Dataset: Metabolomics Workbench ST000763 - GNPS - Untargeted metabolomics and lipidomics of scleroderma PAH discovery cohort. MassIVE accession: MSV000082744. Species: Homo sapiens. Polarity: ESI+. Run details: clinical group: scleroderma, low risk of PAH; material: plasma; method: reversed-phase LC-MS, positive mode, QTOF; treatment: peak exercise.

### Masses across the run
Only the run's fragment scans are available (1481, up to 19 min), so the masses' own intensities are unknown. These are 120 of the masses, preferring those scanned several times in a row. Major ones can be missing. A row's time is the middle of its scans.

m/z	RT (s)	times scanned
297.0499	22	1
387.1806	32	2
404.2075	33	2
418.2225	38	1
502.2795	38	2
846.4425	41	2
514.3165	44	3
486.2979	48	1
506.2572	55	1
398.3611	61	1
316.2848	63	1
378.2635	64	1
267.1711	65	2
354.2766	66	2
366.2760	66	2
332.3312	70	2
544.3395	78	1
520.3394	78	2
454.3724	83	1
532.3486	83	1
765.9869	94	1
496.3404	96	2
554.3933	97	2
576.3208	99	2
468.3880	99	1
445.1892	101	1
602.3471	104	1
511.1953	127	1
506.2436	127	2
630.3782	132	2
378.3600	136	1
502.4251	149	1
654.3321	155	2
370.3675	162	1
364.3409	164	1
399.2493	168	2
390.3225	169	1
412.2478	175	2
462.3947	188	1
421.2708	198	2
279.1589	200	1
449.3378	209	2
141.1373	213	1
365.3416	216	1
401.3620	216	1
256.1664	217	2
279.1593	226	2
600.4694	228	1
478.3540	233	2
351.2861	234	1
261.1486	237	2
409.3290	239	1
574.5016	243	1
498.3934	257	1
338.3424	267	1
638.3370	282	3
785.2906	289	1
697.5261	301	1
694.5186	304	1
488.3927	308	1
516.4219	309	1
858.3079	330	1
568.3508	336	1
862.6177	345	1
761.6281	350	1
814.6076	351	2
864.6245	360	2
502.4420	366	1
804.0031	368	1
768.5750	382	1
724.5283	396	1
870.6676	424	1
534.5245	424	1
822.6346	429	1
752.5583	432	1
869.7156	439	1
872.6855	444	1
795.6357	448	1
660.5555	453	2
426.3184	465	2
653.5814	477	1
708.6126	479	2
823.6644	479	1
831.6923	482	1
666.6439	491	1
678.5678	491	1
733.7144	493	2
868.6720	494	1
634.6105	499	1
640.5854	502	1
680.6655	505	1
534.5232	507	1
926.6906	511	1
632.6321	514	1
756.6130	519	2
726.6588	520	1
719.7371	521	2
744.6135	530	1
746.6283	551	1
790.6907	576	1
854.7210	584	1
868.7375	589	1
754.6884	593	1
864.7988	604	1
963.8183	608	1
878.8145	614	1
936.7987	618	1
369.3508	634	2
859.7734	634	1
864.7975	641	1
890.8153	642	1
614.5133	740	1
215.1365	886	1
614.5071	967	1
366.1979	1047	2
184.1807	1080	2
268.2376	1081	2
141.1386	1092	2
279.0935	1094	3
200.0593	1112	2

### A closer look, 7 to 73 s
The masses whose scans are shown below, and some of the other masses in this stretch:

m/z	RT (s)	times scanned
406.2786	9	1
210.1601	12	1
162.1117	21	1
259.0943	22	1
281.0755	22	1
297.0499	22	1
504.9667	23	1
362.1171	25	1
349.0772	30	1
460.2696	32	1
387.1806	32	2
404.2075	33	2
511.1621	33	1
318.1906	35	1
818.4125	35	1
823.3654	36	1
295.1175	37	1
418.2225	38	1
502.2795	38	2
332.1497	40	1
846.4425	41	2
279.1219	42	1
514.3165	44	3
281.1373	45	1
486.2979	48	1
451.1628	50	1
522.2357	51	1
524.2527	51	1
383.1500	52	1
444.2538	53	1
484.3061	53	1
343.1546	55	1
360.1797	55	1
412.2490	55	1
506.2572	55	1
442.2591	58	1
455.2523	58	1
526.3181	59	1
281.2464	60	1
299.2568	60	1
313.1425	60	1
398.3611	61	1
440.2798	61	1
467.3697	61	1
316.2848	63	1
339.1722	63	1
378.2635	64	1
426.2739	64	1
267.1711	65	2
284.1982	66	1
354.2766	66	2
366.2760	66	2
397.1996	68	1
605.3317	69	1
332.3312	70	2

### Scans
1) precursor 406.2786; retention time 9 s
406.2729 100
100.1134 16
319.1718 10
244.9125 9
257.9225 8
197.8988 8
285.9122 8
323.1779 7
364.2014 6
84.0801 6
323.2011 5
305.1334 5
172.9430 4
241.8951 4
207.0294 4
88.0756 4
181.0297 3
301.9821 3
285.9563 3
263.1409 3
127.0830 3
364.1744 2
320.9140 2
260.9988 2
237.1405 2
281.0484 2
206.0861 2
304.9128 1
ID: By mass alone: 88.0756 C4H10NO+, 84.0801 C5H10N+. Often a marker: 84.0801 (lysine or pipecolate immonium); isomers are possible. No formula scored well. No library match.

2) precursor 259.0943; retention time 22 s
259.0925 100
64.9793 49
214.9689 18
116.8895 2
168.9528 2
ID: Tentative composition C13H16NaO4+. Another ion of the same compound would help confirm this.

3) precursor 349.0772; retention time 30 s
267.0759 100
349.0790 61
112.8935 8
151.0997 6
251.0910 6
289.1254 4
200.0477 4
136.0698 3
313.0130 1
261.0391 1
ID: Ranked ion formulas (unconfirmed): C14H13N4O7+, score 0.21. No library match.

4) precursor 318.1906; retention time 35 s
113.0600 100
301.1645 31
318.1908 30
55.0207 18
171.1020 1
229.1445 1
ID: The ion is best explained as C15H28NO6+.
Annotated peaks:
  m/z 318.1908 C15H28NO6+ precursor
  m/z 301.1645 C15H25O6+
  m/z 113.0600 C6H9O2+

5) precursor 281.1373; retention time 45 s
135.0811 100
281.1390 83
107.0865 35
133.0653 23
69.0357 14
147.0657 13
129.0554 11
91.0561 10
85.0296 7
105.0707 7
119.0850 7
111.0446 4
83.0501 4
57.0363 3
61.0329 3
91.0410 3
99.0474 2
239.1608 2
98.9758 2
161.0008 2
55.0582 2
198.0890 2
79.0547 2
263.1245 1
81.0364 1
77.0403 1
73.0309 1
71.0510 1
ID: Composition C15H21O5+; not identified further. (p = 0.99).
Annotated peaks:
  m/z 281.1390 C15H21O5+ precursor
  m/z 147.0657 C6H11O4+
  m/z 135.0811 C9H11O+
  m/z 133.0653 C9H9O+
  m/z 129.0554 C6H9O3+
  m/z 119.0850 C9H11+
  m/z 111.0446 C6H7O2+
  m/z 107.0865 C8H11+
  m/z 105.0707 C8H9+
  m/z 85.0296 C4H5O2+
  m/z 83.0501 C5H7O+

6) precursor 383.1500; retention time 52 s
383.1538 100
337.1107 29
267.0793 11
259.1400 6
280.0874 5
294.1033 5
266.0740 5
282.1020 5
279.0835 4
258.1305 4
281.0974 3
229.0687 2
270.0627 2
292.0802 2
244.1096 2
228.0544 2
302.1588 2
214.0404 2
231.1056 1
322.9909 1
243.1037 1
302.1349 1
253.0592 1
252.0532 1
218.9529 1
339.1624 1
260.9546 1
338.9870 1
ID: Formula only (level 4): C22H23ClN2O2, [M+H]+.
Annotated peaks:
  m/z 383.1538 C22H24ClN2O2+ precursor
  m/z 337.1107 C20H18ClN2O+
  m/z 294.1033 C19H17ClN+
  m/z 280.0874 C18H15ClN+
  m/z 266.0740 C17H13ClN+
  m/z 244.1096 C12H19ClNO2+

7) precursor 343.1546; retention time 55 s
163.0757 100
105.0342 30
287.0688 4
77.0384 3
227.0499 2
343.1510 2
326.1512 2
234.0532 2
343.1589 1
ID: [M+H]+ of C20H22O5; best candidate, uncertain: Di(propylene glycol) dibenzoate, CC(COCC(C)OC(=O)c1ccccc1)OC(=O)c1ccccc1. (p = 0.69). Likely class: Benzene and substituted derivatives.
Ranked candidates for C20H22O5 [M+H]+:
  Di(propylene glycol) dibenzoate, CC(COCC(C)OC(=O)c1ccccc1)OC(=O)c1ccccc1 (0.69)
  2-(2-benzoyloxypropoxy)propyl benzoate, CC(COC(=O)c1ccccc1)OCC(C)OC(=O)c1ccccc1 (0.09)
  3-(3-benzoyloxypropoxy)propyl benzoate, O=C(OCCCOCCCOC(=O)c1ccccc1)c1ccccc1 (0.08)
  2-(1-benzoyloxypropan-2-yloxy)propyl benzoate, CC(COC(=O)c1ccccc1)OC(C)COC(=O)c1ccccc1 (0.08)
  none of these (0.06)
Annotated peaks:
  m/z 343.1510 C20H23O5+ precursor
  m/z 163.0757 C10H11O2+
  m/z 105.0342 C7H5O+

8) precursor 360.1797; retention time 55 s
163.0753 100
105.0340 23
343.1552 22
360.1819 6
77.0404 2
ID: Comes out with scan 7, and the two masses fit one molecule, C20H22O5, as [M+H]+ there and [M+NH4]+ here. Tentatively Di(propylene glycol) dibenzoate, CC(COCC(C)OC(=O)c1ccccc1)OC(=O)c1ccccc1 or a related isomer (C20H22O5, [M+NH4]+). (p = 0.58).
Ranked candidates for C20H22O5 [M+NH4]+:
  Di(propylene glycol) dibenzoate, CC(COCC(C)OC(=O)c1ccccc1)OC(=O)c1ccccc1 (0.40)
  3-(3-benzoyloxypropoxy)propyl benzoate, O=C(OCCCOCCCOC(=O)c1ccccc1)c1ccccc1 (0.08)
  2-(2-benzoyloxypropoxy)propyl benzoate, CC(COC(=O)c1ccccc1)OCC(C)OC(=O)c1ccccc1 (0.04)
  2-(1-benzoyloxypropan-2-yloxy)propyl benzoate, CC(COC(=O)c1ccccc1)OC(C)COC(=O)c1ccccc1 (0.03)
  none of these (0.45)
Annotated peaks:
  m/z 360.1819 C20H26NO5+ precursor
  m/z 343.1552 C20H23O5+
  m/z 163.0753 C10H11O2+
  m/z 105.0340 C7H5O+

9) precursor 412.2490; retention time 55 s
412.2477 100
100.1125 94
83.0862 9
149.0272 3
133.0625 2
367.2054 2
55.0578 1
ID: By mass alone: 100.1125 C6H14N+, 83.0862 C6H11+. No formula scored well. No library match.

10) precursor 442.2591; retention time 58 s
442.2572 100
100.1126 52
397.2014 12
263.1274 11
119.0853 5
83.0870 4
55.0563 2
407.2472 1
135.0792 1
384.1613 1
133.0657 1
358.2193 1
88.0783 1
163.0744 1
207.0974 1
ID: Mass differences fit C2H7N to 397.2014. Ranked ion formulas (unconfirmed): C26H36NO5+, score 0.69. Under C26H36NO5+: peaks explained: 397.2014 C24H29O5+, 263.1274 C15H19O4+, 119.0853 C9H11+, 100.1126 C6H14N+. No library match.

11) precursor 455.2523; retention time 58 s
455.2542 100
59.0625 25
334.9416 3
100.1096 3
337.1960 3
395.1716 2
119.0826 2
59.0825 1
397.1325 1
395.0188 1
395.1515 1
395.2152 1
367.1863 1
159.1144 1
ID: Tentative composition C26H35N2O5+. Another ion of the same compound would help confirm this.

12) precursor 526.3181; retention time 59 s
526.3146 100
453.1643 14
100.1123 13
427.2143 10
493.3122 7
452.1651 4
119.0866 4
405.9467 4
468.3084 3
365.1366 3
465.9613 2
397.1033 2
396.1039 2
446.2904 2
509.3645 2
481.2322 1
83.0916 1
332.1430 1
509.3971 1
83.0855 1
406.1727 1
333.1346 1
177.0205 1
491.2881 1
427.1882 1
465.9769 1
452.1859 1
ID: By mass alone: 119.0866 C9H11+, 100.1123 C6H14N+, 83.0855 C6H11+. No formula scored well. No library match.

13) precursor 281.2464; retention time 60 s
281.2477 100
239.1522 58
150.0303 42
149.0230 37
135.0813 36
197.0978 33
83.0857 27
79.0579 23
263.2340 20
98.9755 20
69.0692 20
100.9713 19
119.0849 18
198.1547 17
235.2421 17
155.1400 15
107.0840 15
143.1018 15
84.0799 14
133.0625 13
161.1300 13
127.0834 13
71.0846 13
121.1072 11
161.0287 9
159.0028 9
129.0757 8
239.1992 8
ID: Mass differences fit C3H6 to 239.1992, CH2O2 to 235.2421. By mass alone: 83.0857 C6H11+, 71.0846 C5H11+, 69.0692 C5H9+. No formula scored well. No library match.

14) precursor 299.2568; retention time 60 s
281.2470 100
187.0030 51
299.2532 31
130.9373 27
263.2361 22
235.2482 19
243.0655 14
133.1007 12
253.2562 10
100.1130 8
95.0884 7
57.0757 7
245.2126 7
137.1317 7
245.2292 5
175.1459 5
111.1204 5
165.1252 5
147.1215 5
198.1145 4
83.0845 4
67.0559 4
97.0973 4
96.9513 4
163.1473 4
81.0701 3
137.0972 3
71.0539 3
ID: Ion C18H35O3+, likely [M+H]+ of C18H34O3; structure open. This scan alone may not settle the call. (p = 0.83).
Ranked candidates:
  10-Oxooctadecanoic acid, CCCCCCCCC(=O)CCCCCCCCC(=O)O as [M+H]+ (0.22)
  8-[3-(2-hydroxyoctyl)oxiran-2-yl]octanal, CCCCCCC(O)CC1OC1CCCCCCCC=O as [M+H]+ (0.12)
  9-Oxooctadecanoic acid, CCCCCCCCCC(=O)CCCCCCCC(=O)O as [M+H]+ (0.06)
  12-Oxooctadecanoic acid, CCCCCCC(=O)CCCCCCCCCCC(=O)O as [M+H]+ (0.05)
  9,10-Dihydroxystearic acid, CCCCCCCCC(O)C(O)CCCCCCCC(=O)O as [M+H-H2O]+ (0.05)
  none of these (0.50)
Annotated peaks:
  m/z 281.2470 C18H33O2+
  m/z 263.2361 C18H31O+
  m/z 245.2126 C14H29O3+
  m/z 137.1317 C10H17+
  m/z 133.1007 C10H13+

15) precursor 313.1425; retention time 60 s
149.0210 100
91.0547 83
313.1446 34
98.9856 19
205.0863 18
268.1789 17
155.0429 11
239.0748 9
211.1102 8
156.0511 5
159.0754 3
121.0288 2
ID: Composition C19H21O4+; not identified further. Possibly formed in the source. Some main peaks are unassigned, so the spectrum may be mixed.

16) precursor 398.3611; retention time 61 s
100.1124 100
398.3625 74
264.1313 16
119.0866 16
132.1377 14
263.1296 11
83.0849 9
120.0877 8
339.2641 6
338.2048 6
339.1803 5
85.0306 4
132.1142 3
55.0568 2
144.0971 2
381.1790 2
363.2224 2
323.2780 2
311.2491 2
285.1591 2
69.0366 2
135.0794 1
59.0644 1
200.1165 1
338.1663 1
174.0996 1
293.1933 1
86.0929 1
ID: Composition C24H48NO3+; not identified further. (p = 0.98).
Annotated peaks:
  m/z 398.3625 C24H48NO3+ precursor
  m/z 132.1377 C7H18NO+
  m/z 119.0866 C9H11+
  m/z 100.1124 C6H14N+
  m/z 83.0849 C6H11+

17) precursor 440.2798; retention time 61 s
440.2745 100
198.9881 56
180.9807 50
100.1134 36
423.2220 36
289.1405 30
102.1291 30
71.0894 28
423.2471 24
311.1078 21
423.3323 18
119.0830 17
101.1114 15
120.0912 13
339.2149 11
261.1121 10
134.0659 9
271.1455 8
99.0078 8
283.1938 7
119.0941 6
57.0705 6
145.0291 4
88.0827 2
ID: By mass alone: 99.0078 C4H3O3+, 57.0705 C4H9+. No formula scored well. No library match.

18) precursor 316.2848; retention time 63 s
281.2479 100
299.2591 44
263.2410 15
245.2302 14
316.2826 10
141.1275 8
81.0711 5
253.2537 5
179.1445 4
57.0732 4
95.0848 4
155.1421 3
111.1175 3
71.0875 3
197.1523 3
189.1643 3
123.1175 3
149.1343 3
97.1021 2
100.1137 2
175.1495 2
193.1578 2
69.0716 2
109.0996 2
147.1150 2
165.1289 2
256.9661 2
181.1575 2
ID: Elutes with scan 14, and together they fit one molecule, C18H34O3, as [M+H]+ there and [M+NH4]+ here. So this ion is probably C18H38NO3+.
Ranked candidates for C18H34O3 [M+NH4]+:
  10-Oxooctadecanoic acid, CCCCCCCCC(=O)CCCCCCCCC(=O)O (0.19)
  FA 18:1+1O, CCCCCCCCC1OC1CCCCCCCC(=O)O (0.13)
  9-Oxooctadecanoic acid, CCCCCCCCCC(=O)CCCCCCCC(=O)O (0.10)
  8-oxo-octadecanoic acid, CCCCCCCCCCC(=O)CCCCCCC(=O)O (0.03)
  12-Oxooctadecanoic acid, CCCCCCC(=O)CCCCCCCCCCC(=O)O (0.03)
  none of these (0.52)
Annotated peaks:
  m/z 316.2826 C18H38NO3+ precursor
  m/z 299.2591 C18H35O3+
  m/z 281.2479 C18H33O2+
  m/z 253.2537 C17H33O+
  m/z 141.1275 C9H17O+

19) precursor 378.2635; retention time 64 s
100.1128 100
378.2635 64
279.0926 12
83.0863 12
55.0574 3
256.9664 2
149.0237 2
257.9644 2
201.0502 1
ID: Ion C22H36NO4+, likely [M+H]+ of C22H35NO4; structure open. (p = 0.94). Likely class: Benzene and substituted derivatives.
Annotated peaks:
  m/z 378.2635 C22H36NO4+ precursor
  m/z 100.1128 C6H14N+
  m/z 83.0863 C6H11+

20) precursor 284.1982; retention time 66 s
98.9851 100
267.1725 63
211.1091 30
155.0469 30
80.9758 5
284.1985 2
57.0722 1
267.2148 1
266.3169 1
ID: C12H27O4P, seen as [M+NH4]+; assigned to Tributyl phosphate, CCCCOP(=O)(OCCCC)OCCCC. (p = 0.96). Likely class: Organic phosphoric acids and derivatives.
Ranked candidates for C12H27O4P [M+NH4]+:
  Tributyl phosphate, CCCCOP(=O)(OCCCC)OCCCC (0.96)
  none of these (0.04)
Annotated peaks:
  m/z 284.1985 C12H31NO4P+ precursor
  m/z 267.1725 C12H28O4P+
  m/z 211.1091 C8H20O4P+ (piece *OP(=O)(OCCCC)OCCCC)
  m/z 155.0469 C4H12O4P+
  m/z 98.9851 H4O4P+

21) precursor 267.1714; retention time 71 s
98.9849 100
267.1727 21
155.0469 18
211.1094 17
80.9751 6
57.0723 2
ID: Comes out with scan 20, and the two masses fit one molecule, C12H27O4P, as [M+NH4]+ there and [M+H]+ here. C12H27O4P, seen as [M+H]+; assigned to Tributyl phosphate, CCCCOP(=O)(OCCCC)OCCCC. (p = 0.92). Likely class: Organic phosphoric acids and derivatives.
Ranked candidates for C12H27O4P [M+H]+:
  Tributyl phosphate, CCCCOP(=O)(OCCCC)OCCCC (0.92)
  none of these (0.08)
Annotated peaks:
  m/z 267.1727 C12H28O4P+ precursor
  m/z 211.1094 C8H20O4P+ (piece *OP(=O)(OCCCC)OCCCC)
  m/z 155.0469 C4H12O4P+
  m/z 98.9849 H4O4P+

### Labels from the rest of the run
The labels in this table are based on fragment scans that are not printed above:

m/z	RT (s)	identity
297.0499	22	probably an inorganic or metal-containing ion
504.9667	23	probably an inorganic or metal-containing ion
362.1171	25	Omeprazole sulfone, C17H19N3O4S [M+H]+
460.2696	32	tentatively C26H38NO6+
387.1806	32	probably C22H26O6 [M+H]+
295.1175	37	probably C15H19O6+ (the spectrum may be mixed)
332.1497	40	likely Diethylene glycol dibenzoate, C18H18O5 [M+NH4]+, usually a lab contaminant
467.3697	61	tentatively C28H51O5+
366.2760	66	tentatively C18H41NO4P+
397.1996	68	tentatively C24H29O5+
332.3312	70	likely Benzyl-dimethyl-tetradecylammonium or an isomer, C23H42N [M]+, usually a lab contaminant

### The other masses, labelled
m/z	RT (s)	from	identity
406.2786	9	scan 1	unlabelled
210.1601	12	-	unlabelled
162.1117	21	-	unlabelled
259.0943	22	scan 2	tentatively C13H16NaO4+
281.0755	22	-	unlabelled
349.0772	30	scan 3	unlabelled
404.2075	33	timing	probably [M+NH4]+ of the molecule that gives 387.1806 (C22H26O6)
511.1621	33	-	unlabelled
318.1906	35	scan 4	C15H28NO6+
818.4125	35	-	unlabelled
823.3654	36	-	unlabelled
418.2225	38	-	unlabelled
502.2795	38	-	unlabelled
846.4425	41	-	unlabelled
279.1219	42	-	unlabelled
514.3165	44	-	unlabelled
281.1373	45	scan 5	C15H21O5+
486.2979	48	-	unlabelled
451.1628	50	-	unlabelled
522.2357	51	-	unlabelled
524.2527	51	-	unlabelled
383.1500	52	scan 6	probably C22H23ClN2O2 [M+H]+
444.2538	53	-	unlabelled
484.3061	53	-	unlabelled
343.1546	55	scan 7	tentatively Di(propylene glycol) dibenzoate, C20H22O5 [M+H]+, usually a lab contaminant
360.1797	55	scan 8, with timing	probably [M+NH4]+ of the molecule that gives 343.1546 (tentatively Di(propylene glycol) dibenzoate), usually a lab contaminant
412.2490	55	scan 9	unlabelled
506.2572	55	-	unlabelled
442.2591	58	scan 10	unlabelled
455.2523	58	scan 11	tentatively C26H35N2O5+
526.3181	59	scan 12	unlabelled
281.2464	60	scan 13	unlabelled
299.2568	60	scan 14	probably C18H34O3 [M+H]+
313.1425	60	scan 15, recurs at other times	probably C19H21O4+ (the spectrum may be mixed) (perhaps background, or a peak's tail)
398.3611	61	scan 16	C24H48NO3+
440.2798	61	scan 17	unlabelled
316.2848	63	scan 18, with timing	probably [M+NH4]+ of the molecule that gives 299.2568 (C18H34O3)
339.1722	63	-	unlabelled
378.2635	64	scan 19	probably C22H35NO4 [M+H]+
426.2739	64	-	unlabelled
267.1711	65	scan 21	Tributyl phosphate, C12H27O4P [M+H]+, usually a lab contaminant
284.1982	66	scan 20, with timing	probably [M+NH4]+ of the molecule that gives 267.1711 (Tributyl phosphate), usually a lab contaminant
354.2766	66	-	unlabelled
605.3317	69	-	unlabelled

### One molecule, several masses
- At 32 s, 2 masses probably come from one molecule, C22H26O6: 387.1806 [M+H]+ and 404.2075 [M+NH4]+.
- At 55 s, 2 masses probably come from one molecule, tentatively Di(propylene glycol) dibenzoate (C20H22O5), usually a lab contaminant: 343.1546 [M+H]+ and 360.1797 [M+NH4]+.
- At 60 s, 2 masses probably come from one molecule, C18H34O3: 299.2568 [M+H]+ and 316.2848 [M+NH4]+.
- At 65 s, 2 masses probably come from one molecule, Tributyl phosphate (C12H27O4P), usually a lab contaminant: 267.1711 [M+H]+ and 284.1982 [M+NH4]+.